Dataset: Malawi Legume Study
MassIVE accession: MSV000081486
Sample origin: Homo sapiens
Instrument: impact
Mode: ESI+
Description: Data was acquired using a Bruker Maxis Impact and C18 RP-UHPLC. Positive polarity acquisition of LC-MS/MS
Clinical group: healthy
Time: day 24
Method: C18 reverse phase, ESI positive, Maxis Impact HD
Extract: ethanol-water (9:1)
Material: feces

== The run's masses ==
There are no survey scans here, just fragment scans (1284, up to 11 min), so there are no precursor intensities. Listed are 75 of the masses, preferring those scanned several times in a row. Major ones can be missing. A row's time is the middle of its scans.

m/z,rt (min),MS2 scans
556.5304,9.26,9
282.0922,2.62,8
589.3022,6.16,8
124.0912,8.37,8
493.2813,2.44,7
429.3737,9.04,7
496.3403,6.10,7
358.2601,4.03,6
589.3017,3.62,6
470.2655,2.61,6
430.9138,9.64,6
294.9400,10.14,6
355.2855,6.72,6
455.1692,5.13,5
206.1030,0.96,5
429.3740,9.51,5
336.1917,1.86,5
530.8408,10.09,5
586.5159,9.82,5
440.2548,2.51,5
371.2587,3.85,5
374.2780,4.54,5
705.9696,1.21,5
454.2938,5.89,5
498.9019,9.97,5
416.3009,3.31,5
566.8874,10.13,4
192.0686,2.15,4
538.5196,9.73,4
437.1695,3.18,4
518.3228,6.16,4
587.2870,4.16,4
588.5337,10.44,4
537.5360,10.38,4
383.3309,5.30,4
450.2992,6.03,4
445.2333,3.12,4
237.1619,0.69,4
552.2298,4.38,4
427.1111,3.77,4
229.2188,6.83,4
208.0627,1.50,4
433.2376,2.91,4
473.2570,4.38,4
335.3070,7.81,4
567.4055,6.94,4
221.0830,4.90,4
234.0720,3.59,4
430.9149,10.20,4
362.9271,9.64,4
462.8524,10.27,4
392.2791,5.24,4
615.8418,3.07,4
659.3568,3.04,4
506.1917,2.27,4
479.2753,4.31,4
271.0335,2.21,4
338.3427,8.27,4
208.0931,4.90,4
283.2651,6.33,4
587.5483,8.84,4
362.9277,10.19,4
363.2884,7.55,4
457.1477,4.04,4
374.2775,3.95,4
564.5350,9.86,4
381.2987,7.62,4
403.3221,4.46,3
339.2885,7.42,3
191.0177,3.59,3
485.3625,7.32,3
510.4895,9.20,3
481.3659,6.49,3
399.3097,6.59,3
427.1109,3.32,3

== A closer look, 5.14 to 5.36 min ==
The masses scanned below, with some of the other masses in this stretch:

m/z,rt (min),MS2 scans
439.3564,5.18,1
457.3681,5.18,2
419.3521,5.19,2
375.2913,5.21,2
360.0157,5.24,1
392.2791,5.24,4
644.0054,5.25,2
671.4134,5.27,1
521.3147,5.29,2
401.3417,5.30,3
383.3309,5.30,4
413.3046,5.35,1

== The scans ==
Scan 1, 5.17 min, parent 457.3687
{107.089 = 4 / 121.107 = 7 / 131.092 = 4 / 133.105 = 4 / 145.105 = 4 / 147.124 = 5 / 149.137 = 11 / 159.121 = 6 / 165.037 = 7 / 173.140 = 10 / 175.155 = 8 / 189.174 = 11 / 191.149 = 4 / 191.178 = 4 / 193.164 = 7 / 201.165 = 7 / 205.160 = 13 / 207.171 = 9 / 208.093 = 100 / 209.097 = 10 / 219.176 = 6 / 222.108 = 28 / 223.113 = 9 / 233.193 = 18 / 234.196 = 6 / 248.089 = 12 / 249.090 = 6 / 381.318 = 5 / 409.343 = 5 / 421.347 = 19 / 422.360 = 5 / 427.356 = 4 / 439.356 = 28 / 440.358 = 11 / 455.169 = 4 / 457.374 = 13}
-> Composition C30H49O3+; not identified further. A better scan would help confirm this. Some main peaks are unassigned, so the spectrum may be mixed.

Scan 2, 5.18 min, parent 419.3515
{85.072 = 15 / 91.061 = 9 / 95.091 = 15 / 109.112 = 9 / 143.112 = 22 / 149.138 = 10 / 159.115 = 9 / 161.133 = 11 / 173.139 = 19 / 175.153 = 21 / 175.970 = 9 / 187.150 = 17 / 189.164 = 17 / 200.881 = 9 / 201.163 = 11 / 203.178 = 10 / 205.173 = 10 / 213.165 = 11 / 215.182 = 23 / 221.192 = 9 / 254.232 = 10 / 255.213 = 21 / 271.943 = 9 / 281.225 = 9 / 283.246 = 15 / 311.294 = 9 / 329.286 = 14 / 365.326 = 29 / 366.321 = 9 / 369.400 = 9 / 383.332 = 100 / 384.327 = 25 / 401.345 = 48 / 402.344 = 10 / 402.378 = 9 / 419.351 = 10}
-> Composition C27H47O3+; not identified further.

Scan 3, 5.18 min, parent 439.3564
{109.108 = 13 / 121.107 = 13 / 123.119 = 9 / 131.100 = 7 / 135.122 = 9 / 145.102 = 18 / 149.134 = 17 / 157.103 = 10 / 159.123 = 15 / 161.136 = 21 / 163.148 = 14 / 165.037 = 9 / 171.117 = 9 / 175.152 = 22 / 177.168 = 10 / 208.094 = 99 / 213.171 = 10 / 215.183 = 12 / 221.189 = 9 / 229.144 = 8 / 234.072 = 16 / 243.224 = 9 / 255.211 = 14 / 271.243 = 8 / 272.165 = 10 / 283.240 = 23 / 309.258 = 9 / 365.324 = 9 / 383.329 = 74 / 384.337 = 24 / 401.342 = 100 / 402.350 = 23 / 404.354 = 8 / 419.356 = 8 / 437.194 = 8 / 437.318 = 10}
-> Ion formula probably C30H47O2+.

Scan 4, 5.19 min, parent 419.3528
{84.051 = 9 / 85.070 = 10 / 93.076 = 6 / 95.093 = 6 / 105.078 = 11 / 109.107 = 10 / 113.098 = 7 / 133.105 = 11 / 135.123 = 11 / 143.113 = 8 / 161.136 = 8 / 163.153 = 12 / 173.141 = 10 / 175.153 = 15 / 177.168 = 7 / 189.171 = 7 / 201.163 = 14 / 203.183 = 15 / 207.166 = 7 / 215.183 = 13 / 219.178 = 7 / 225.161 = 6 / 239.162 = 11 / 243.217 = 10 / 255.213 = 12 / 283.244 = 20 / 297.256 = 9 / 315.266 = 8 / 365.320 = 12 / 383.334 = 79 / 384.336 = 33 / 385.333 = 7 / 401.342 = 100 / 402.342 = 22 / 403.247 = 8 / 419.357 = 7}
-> Composition C27H47O3+; not identified further.

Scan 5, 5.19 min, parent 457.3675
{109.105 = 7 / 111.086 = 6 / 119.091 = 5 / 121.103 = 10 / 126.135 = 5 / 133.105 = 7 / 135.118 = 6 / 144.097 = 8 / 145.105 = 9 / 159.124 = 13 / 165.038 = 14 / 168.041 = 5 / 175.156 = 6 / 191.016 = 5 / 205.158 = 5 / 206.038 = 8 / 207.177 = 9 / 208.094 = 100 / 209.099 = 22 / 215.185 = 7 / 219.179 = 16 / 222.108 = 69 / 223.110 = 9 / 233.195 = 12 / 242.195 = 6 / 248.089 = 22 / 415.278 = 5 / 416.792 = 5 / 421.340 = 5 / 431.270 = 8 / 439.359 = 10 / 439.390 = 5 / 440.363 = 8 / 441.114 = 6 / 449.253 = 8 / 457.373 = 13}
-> Ion formula probably C30H49O3+. Some main peaks are unassigned, so the spectrum may be mixed.

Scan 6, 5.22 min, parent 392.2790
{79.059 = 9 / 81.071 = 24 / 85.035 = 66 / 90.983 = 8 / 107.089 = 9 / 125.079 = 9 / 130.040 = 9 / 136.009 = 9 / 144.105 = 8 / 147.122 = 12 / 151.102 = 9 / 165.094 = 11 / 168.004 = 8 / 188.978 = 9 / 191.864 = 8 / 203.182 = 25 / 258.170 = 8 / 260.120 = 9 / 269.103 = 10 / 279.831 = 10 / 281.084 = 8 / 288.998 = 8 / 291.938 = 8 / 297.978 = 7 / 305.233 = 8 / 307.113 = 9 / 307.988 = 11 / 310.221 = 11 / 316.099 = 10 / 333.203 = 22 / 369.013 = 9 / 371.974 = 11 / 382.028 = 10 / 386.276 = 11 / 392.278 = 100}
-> Ion formula probably C23H38NO4+. A better scan would help confirm this.

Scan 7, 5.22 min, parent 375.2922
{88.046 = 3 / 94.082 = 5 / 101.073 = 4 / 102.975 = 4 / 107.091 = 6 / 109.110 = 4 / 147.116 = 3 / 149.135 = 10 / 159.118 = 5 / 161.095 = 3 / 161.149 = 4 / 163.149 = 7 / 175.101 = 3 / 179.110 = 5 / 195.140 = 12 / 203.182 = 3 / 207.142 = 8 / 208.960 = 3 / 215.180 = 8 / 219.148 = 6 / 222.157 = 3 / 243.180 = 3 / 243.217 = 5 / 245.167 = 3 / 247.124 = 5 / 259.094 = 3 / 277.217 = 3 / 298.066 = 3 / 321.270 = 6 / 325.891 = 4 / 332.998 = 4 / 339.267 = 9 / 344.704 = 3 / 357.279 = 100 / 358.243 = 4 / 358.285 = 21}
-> Ion formula probably C24H39O3+.
Annotated peaks: 357.279 C24H37O2+ (loss of H2O) | 339.267 C24H35O+ (loss of 2 H2O) | 215.180 C16H23+ | 195.140 C12H19O2+ | 163.149 C12H19+ | 159.118 C12H15+

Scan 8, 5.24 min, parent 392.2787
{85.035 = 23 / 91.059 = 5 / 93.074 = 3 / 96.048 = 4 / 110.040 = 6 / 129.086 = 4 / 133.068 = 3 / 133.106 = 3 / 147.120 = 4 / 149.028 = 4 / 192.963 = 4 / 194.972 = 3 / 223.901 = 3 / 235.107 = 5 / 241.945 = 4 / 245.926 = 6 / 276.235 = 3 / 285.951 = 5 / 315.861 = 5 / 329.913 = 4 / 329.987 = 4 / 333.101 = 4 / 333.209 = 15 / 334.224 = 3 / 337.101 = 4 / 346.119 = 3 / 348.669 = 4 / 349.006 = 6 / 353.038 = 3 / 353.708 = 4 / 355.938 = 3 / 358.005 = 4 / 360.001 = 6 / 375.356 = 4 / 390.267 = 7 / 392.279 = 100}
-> Ion formula probably C23H38NO4+. A better scan would help confirm this.

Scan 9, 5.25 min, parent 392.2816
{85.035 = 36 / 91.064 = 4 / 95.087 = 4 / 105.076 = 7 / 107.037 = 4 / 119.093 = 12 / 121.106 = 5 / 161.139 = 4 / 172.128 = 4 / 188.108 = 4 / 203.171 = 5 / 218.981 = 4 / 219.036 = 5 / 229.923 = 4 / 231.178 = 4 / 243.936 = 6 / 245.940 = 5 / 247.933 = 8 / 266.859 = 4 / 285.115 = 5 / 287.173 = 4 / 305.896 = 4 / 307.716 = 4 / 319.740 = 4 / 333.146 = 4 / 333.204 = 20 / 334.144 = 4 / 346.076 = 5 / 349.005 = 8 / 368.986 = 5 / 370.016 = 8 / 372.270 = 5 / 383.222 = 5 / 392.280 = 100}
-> Ion formula probably C23H38NO4+. A better scan would help confirm this.

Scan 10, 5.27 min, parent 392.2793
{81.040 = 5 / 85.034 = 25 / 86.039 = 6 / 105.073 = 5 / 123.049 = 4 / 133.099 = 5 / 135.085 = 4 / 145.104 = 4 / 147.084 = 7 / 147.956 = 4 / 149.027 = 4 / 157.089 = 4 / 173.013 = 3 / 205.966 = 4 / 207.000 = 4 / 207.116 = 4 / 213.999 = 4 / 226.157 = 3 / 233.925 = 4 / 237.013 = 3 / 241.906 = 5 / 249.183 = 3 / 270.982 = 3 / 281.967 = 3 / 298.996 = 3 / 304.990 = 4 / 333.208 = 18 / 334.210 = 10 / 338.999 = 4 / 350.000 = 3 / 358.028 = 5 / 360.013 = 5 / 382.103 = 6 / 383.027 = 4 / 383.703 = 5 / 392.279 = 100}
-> Ion formula probably C23H38NO4+. A better scan would help confirm this.

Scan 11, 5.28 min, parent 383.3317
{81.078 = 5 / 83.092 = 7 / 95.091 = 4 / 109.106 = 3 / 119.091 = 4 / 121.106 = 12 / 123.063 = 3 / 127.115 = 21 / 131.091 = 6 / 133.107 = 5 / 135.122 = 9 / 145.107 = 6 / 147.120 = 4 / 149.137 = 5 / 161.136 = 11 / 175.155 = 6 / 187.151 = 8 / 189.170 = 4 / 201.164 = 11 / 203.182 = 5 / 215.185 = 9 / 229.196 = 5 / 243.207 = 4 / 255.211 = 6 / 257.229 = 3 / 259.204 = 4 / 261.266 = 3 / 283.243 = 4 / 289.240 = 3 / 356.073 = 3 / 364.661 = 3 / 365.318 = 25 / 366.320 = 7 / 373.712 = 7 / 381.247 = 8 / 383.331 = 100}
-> Composition C27H43O+; not identified further.

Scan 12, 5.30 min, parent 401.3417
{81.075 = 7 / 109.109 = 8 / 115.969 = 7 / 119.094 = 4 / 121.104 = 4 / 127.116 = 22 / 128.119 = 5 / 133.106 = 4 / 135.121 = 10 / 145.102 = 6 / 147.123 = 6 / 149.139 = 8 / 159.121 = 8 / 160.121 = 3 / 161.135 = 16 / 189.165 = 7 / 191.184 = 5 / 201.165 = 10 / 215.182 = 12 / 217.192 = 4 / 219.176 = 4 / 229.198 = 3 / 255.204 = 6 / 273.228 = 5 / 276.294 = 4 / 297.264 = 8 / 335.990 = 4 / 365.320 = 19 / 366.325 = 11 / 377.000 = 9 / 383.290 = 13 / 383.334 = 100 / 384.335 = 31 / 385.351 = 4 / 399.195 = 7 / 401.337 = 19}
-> Composition C27H45O2+; not identified further. A better scan would help confirm this.

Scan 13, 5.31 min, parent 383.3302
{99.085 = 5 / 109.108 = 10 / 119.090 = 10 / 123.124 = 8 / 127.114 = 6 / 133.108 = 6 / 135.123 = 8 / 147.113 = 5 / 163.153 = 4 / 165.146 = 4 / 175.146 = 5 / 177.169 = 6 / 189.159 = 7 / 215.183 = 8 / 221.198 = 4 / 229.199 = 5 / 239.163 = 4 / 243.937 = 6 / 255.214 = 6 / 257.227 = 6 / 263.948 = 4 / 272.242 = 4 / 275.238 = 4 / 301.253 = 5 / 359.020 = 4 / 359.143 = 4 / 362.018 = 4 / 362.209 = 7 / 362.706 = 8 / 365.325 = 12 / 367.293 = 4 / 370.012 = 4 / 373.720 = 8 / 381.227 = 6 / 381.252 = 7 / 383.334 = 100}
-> Composition C27H43O+; not identified further. A better scan would help confirm this.

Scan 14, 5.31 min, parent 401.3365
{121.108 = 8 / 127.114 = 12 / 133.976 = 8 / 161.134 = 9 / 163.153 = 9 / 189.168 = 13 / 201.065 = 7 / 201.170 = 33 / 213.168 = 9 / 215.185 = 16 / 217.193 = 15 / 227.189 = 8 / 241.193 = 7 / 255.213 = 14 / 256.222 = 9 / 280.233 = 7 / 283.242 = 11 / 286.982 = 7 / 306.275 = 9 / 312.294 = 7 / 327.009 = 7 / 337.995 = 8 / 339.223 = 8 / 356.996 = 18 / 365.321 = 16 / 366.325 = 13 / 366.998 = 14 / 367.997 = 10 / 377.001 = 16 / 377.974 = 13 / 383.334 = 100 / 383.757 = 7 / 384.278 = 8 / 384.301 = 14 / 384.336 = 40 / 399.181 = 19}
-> Ion formula probably C22H45N2O4+. A better scan would help confirm this. Some main peaks are unassigned, so the spectrum may be mixed.

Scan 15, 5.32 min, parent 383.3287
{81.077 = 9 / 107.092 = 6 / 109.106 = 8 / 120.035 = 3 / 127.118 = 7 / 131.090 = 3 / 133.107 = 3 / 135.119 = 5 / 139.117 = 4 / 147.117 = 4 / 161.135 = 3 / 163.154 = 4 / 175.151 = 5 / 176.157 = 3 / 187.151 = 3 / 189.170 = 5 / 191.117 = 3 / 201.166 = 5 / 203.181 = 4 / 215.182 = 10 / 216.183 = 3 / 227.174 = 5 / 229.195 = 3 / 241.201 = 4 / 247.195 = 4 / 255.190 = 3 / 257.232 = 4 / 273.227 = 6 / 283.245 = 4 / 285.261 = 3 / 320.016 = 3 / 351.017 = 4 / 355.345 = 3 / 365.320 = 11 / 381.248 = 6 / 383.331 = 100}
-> Composition C27H43O+; not identified further. A better scan would help confirm this.

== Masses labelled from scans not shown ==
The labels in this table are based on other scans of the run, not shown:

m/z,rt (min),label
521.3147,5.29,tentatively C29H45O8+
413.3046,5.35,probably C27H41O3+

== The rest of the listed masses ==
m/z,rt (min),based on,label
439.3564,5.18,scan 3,tentatively C30H47O2+
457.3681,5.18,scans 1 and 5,probably C30H49O3+ (the spectrum may be mixed)
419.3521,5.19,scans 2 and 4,probably C27H47O3+
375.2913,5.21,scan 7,tentatively C24H39O3+
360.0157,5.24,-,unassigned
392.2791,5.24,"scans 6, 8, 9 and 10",tentatively C23H38NO4+
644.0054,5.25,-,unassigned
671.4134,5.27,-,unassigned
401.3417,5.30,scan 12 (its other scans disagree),probably C27H45O2+
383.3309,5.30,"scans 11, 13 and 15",probably C27H43O+